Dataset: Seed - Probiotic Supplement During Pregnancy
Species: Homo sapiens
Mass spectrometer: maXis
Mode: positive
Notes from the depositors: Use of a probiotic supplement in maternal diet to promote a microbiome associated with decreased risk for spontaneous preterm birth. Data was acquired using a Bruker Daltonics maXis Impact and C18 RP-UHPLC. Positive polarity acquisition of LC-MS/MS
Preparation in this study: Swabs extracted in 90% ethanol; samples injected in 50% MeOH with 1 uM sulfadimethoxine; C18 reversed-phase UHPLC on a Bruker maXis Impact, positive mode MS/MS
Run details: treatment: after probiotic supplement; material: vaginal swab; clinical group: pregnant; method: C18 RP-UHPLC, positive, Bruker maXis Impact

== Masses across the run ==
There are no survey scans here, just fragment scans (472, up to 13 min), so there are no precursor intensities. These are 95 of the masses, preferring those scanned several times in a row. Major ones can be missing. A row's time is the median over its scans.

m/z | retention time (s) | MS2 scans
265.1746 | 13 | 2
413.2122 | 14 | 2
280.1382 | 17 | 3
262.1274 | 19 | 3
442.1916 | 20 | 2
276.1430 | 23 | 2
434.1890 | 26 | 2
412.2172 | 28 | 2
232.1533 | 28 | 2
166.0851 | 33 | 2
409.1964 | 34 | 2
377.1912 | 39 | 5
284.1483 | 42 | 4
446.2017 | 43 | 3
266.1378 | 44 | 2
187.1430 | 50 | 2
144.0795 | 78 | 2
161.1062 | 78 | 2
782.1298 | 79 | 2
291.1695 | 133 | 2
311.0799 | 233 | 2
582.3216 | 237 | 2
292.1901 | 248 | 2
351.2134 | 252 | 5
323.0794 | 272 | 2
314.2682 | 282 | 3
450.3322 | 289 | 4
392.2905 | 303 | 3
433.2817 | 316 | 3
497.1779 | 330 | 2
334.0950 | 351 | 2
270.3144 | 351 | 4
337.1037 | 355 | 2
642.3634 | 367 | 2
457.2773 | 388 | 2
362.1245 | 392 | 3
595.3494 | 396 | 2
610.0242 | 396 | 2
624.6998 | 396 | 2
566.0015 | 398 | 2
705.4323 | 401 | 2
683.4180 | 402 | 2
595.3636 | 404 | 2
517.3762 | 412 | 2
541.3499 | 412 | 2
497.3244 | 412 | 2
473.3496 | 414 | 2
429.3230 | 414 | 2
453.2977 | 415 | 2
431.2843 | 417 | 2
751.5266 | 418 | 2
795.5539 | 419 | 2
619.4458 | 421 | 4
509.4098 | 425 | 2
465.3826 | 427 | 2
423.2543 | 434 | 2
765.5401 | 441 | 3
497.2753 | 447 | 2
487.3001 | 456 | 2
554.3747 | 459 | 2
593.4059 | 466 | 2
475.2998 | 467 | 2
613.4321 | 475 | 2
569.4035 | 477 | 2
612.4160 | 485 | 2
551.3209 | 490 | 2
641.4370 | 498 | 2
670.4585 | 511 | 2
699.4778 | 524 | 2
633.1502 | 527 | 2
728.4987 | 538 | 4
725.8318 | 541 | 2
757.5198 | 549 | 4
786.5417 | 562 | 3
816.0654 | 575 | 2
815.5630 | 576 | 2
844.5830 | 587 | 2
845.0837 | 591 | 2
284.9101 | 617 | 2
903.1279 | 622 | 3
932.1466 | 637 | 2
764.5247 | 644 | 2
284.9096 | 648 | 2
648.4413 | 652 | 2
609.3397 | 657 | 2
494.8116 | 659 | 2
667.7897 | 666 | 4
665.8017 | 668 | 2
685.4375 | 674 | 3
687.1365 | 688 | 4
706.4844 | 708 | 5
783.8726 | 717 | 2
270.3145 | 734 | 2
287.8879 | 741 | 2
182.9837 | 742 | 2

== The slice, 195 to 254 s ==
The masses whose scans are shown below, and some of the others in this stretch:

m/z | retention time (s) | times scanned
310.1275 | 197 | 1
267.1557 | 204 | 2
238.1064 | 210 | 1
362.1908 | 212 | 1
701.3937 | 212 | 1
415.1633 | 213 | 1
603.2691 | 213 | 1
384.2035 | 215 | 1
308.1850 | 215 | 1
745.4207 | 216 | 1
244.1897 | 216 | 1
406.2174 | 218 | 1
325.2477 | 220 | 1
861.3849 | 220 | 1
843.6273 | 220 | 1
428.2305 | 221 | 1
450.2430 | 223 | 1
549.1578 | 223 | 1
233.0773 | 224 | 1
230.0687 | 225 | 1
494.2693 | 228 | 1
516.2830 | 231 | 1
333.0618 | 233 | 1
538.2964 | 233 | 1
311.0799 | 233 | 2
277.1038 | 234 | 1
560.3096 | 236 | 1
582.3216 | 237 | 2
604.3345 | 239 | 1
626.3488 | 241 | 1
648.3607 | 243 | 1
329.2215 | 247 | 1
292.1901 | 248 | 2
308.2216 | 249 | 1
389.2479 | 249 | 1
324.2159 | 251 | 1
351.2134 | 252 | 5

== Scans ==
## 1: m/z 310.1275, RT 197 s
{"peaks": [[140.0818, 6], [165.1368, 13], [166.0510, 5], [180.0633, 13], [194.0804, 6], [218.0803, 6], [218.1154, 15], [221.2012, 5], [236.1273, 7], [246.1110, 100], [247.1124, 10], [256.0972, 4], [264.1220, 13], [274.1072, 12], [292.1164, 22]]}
Candidate ion formulas, none certain: C15H20NO6+, score 0.89. If right, neutral C15H19NO6, [M+H]+. Assuming C15H20NO6+: peaks explained: 292.1164 C15H18NO5+, 274.1072 C15H16NO4+, 264.1220 C14H18NO4+, 256.0972 C15H14NO3+, 246.1110 C14H16NO3+, 236.1273 C13H18NO3+, 218.1154 C13H16NO2+, 218.0803 C12H12NO3+, 194.0804 C10H12NO3+, 180.0633 C9H10NO3+. Losses from the precursor: H2O to 292.1164, CH2O2 + H2O to 246.1110.

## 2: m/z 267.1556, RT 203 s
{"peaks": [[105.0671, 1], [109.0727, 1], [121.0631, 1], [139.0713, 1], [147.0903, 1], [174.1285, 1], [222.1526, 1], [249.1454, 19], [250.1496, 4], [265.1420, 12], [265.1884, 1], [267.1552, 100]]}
Tentatively Brassylic acid, O=C(O)CCCCCCCCCCCC(=O)O or a related isomer (C13H24O4, [M+Na]+). Confidence 0.53.
Candidates for C13H24O4 [M+Na]+, with the chance of each:
- 0.40 Brassylic acid, O=C(O)CCCCCCCCCCCC(=O)O
- 0.03 7-Megastigmene-3,5,6,9-tetraol, CC(O)C=CC1(O)C(C)(C)CC(O)CC1(C)O
- 0.57 something else
Assigned peaks:
- 267.1552 = precursor
- 249.1454 = C13H22NaO3+ (H2O lost)
- 139.0713 = C6H12NaO2+

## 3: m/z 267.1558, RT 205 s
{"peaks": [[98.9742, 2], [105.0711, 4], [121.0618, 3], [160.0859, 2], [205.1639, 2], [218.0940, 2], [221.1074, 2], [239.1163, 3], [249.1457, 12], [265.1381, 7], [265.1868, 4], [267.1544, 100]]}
Ion formula C13H24NaO4+; adduct and structure open. A better scan would help confirm this.

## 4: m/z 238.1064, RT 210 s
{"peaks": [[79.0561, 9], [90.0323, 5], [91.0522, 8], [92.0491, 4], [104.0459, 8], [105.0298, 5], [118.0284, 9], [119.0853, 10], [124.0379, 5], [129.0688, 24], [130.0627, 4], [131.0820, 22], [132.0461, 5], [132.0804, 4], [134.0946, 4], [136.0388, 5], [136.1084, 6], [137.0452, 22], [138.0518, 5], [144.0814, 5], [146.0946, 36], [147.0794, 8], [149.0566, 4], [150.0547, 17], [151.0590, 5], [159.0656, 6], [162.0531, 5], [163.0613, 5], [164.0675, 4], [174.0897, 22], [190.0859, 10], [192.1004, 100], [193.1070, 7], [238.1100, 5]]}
Best ion formula, uncertain: C12H16NO4+. Confidence 0.80. Class: Carboxylic acids and derivatives.
Assigned peaks:
- 192.1004 = C11H14NO2+ (CH2O2 lost)
- 190.0859 = C11H12NO2+ (CH4O2 lost)
- 174.0897 = C11H12NO+ (CH2O2 + H2O lost)
- 164.0675 = C9H10NO2+ (C3H6O2 lost)
- 162.0531 = C9H8NO2+ (C3H8O2 lost)
- 159.0656 = C7H11O4+ (C5H5N lost)
- 150.0547 = C8H8NO2+ (C4H8O2 lost)
- 149.0566 = C9H9O2+ (C3H7NO2 lost)
- 147.0794 = C10H11O+ (C2H5NO3 lost)
- 146.0946 = C10H12N+ (C2H4O4 lost)
- 144.0814 = C10H10N+ (C2H6O4 lost)
- 136.0388 = C7H6NO2+
- 134.0946 = C9H12N+
- 132.0804 = C9H10N+
- 130.0627 = C9H8N+
- 129.0688 = C10H9+
- 124.0379 = C6H6NO2+
- 119.0853 = C9H11+
- 118.0284 = C7H4NO+
- 92.0491 = C6H6N+
- 91.0522 = C7H7+
- 90.0323 = C6H4N+

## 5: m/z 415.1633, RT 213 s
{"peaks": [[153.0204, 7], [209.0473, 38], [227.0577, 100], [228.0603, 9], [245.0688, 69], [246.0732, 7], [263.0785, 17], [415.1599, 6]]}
Candidate ion formulas, none certain: C20H23N4O6+, score 0.12.

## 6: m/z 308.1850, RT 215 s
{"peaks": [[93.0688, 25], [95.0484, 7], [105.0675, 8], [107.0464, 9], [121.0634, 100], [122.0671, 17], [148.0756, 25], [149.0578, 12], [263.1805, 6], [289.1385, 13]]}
Ion C17H26NO4+, likely [M+H]+ of C17H25NO4; structure open. Confidence 0.76.
Candidates for C17H25NO4 [M+H]+, with the chance of each:
- 0.13 O=C(O)CCCCCCCC(=O)NCCc1ccc(O)cc1 (in silico)
- 0.04 Tyr-C8:0, CCCCCCCC(=O)NC(Cc1ccc(O)cc1)C(=O)O
- 0.03 COC(=O)CCCCCCC(=O)NCCc1ccc(O)cc1 (in silico)
- 0.80 something else
Assigned peaks:
- 149.0578 = C9H9O2+
- 148.0756 = C9H10NO+
- 121.0634 = C8H9O+
- 107.0464 = C7H7O+
- 105.0675 = C8H9+
- 95.0484 = C6H7O+
- 93.0688 = C7H9+

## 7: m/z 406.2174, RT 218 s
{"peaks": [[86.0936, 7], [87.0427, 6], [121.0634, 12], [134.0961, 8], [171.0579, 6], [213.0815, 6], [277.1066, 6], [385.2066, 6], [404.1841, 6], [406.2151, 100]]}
Best ion formula, uncertain: C18H36N3O3S2+. Another ion of the same compound would help confirm this. Confidence 0.53.
Assigned peaks:
- 406.2151 = precursor
- 277.1066 = C16H21S2+
- 171.0579 = C7H11N2OS+
- 134.0961 = C9H12N+
- 121.0634 = C8H9O+
- 87.0427 = C4H7O2+

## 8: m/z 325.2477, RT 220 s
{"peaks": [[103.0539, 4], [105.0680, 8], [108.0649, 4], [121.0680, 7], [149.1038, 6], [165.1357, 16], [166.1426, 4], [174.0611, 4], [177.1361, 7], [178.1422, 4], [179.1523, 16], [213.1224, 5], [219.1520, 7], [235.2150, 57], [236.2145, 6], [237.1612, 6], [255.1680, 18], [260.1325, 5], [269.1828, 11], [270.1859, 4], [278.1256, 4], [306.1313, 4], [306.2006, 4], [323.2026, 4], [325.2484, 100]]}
Candidate ion formulas, none certain: C18H33N2O3+, score 0.26. Losses from the precursor: C4H8 to 269.1828.

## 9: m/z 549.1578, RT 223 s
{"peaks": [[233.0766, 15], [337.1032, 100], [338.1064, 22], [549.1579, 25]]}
Tentatively COc1cc(C(=O)OCC2OC(Oc3cc(OC)c(OC)c(OC)c3)C(O)C(O)C2O)cc(OC)c1O or a related isomer (C24H30O13, [M+Na]+). Another ion of the same compound would help confirm this. Confidence 0.52.
Assigned peaks:
- 549.1579 = precursor
- 337.1032 = C18H18NaO5+

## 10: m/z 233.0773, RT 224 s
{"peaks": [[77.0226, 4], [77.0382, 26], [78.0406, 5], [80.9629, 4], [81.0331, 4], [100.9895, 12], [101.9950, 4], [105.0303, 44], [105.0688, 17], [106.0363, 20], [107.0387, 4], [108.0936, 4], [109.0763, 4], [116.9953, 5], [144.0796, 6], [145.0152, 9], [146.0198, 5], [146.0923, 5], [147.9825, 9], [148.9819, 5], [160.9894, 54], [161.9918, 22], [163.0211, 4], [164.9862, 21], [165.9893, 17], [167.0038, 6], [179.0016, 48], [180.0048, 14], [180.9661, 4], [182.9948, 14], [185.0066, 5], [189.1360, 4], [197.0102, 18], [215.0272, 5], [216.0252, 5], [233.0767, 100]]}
Ion formula C11H14NaO4+; adduct and structure open.

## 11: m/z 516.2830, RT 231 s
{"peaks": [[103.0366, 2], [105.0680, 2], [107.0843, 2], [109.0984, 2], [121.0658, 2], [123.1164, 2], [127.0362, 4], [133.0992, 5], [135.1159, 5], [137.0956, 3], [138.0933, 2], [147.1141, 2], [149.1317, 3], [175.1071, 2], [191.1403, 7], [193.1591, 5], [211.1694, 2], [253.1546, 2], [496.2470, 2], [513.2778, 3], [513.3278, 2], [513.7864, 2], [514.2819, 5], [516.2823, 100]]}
Fragments with one fitting formula: 149.1317 C11H17+, 123.1164 C9H15+, 103.0366 C4H7O3+.

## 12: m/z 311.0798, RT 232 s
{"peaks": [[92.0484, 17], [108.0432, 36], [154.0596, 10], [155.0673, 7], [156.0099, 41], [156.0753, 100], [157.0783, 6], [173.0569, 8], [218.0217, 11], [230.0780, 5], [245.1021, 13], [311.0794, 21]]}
Likely Sulfadimethoxine, COc1cc(NS(=O)(=O)c2ccc(N)cc2)nc(OC)n1 (C12H14N4O4S, [M+H]+). Confidence 0.79.
Candidates for C12H14N4O4S [M+H]+, with the chance of each:
- 0.79 Sulfadimethoxine, COc1cc(NS(=O)(=O)c2ccc(N)cc2)nc(OC)n1
- 0.09 sulphamoprine, COc1cc(OC)nc(NS(=O)(=O)c2ccc(N)cc2)n1
- 0.05 Sulfadoxine, COc1ncnc(NS(=O)(=O)c2ccc(N)cc2)c1OC
- 0.07 something else
Assigned peaks:
- 311.0794 = precursor
- 245.1021 = C12H13N4O2+ (H2O2S lost)
- 218.0217 = C6H8N3O4S+ (C6H7N lost)
- 156.0753 = C6H10N3O2+
- 156.0099 = C6H6NO2S+
- 154.0596 = C6H8N3O2+
- 108.0432 = C6H6NO+
- 92.0484 = C6H6N+

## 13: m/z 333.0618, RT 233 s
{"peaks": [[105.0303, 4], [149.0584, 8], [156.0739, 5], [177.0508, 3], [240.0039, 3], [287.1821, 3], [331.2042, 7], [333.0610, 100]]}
Appears at about the same time as scan 12, and together they fit one molecule, C12H14N4O4S, as [M+H]+ there and [M+Na]+ here. [M+Na]+ of C12H14N4O4S; best candidate, uncertain: Sulfadimethoxine, COc1cc(NS(=O)(=O)c2ccc(N)cc2)nc(OC)n1. Another ion of the same compound would help confirm this. Confidence 0.53.
Assigned peaks:
- 333.0610 = precursor
- 177.0508 = C8H10NaO3+
- 149.0584 = C9H9O2+

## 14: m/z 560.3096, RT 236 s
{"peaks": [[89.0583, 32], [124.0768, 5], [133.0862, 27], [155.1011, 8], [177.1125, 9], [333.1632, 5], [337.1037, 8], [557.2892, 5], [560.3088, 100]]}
Best ion formula, uncertain: C27H46NO11+. A better scan would help confirm this. Confidence 0.76.
Assigned peaks:
- 133.0862 = C6H13O3+
- 89.0583 = C4H9O2+

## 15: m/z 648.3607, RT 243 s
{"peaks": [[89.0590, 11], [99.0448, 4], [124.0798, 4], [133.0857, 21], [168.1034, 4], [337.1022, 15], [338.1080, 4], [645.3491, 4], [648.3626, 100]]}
Fragments with one fitting formula: 99.0448 C5H7O2+, 89.0590 C4H9O2+. Possible markers: 89.0590 (polyethylene glycol unit).

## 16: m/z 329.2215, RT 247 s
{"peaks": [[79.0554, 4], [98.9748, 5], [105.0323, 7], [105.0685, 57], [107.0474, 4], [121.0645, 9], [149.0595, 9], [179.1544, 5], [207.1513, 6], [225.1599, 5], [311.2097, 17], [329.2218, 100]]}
Candidate ion formulas, none certain: C20H29N2O2+, score 0.87. If right, neutral C20H28N2O2, [M+H]+. Assuming C20H29N2O2+: peaks explained: 311.2097 C20H27N2O+, 179.1544 C11H19N2+, 149.0595 C9H9O2+, 121.0645 C8H9O+, 107.0474 C7H7O+, 105.0685 C8H9+, 105.0323 C7H5O+, 79.0554 C6H7+. Losses from the precursor: H2O to 311.2097.

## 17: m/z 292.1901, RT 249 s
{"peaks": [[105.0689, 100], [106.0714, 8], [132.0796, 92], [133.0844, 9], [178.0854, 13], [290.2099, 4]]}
Ion C17H26NO3+, likely [M+H]+ of C17H25NO3; structure open. Confidence 0.98. Class: Carboxylic acids and derivatives.
Candidates for C17H25NO3 [M+H]+, with the chance of each:
- 0.21 CCCCCC(=O)CC(NCCc1ccccc1)C(=O)O (in silico)
- 0.79 something else
Assigned peaks:
- 178.0854 = C10H12NO2+
- 132.0796 = C9H10N+
- 105.0689 = C8H9+

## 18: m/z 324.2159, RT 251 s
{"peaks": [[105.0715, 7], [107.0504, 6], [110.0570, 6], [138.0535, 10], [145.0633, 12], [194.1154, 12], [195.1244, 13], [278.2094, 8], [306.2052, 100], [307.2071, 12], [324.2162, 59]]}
Ion C18H30NO4+, likely [M+H]+ of C18H29NO4; structure open. Confidence 0.97.
Assigned peaks:
- 324.2162 = precursor
- 306.2052 = C18H28NO3+ (H2O lost)
- 278.2094 = C17H28NO2+ (CH2O2 lost)
- 194.1154 = C11H16NO2+
- 145.0633 = C10H9O+
- 138.0535 = C7H8NO2+

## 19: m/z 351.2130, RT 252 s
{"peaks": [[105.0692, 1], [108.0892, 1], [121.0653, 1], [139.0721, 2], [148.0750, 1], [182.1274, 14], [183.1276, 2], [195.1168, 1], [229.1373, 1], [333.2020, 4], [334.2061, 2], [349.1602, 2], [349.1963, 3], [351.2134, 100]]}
Best ion formula, uncertain: C18H32NaO5+. A better scan would help confirm this. Confidence 0.68.
Candidates for C18H32O5 [M+Na]+, with the chance of each:
- 0.19 Aspicilin, CC1CCCCCCCCCCC(O)C(O)C(O)C=CC(=O)O1
- 0.81 something else
Assigned peaks:
- 351.2134 = precursor
- 333.2020 = C18H30NaO4+ (H2O lost)
- 229.1373 = C10H22NaO4+
- 195.1168 = C15H15+
- 139.0721 = C6H12NaO2+
- 121.0653 = C8H9O+
- 105.0692 = C8H9+

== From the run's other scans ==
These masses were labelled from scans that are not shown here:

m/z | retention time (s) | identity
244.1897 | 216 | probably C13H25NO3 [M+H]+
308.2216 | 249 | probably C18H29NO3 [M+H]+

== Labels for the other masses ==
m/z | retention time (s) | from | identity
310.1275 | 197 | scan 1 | unknown
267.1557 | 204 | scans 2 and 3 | tentatively Brassylic acid or an isomer, C13H24O4 [M+Na]+, usually a lab contaminant
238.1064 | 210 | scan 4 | tentatively C12H16NO4+
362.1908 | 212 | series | probably an ethoxylated polymer, in a series with steps of C2H4O
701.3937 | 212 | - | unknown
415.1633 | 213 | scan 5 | unknown
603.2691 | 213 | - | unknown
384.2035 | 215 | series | probably an ethoxylated polymer, in a series with steps of C2H4O
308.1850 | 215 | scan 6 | probably C17H25NO4 [M+H]+
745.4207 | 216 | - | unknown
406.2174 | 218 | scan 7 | tentatively C18H36N3O3S2+
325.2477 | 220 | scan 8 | unknown
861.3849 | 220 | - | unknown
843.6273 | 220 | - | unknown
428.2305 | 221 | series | probably an ethoxylated polymer, in a series with steps of C2H4O
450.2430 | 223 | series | probably an ethoxylated polymer, in a series with steps of C2H4O
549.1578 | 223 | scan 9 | tentatively COc1cc(C(=O)OCC2OC(Oc3cc(OC)c(OC)c(OC)c3)C(O)C(O)C2O)cc(OC)c1O or an isomer, C24H30O13 [M+Na]+
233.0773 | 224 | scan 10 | probably C11H14NaO4+
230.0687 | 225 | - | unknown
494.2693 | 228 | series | probably an ethoxylated polymer, in a series with steps of C2H4O
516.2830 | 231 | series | probably an ethoxylated polymer, in a series with steps of C2H4O
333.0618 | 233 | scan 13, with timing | probably [M+Na]+ of the molecule that gives 311.0799 (likely Sulfadimethoxine), often an added standard
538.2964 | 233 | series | probably an ethoxylated polymer, in a series with steps of C2H4O
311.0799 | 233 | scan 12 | likely Sulfadimethoxine, C12H14N4O4S [M+H]+, often an added standard
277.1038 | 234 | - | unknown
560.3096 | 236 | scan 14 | tentatively C27H46NO11+, in a PEG-type series, so probably a contaminant
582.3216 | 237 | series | probably an ethoxylated polymer, in a series with steps of C2H4O
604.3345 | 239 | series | probably an ethoxylated polymer, in a series with steps of C2H4O
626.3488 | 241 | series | probably an ethoxylated polymer, in a series with steps of C2H4O
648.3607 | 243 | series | probably an ethoxylated polymer, in a series with steps of C2H4O
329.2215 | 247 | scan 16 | unknown
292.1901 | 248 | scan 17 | probably C17H25NO3 [M+H]+
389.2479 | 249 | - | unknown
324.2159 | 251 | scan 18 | probably C18H29NO4 [M+H]+
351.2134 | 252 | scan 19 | tentatively C18H32NaO5+

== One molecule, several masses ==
- At 233 s, 2 masses probably come from one molecule, likely Sulfadimethoxine (C12H14N4O4S), often an added standard: 311.0799 [M+H]+ and 333.0618 [M+Na]+.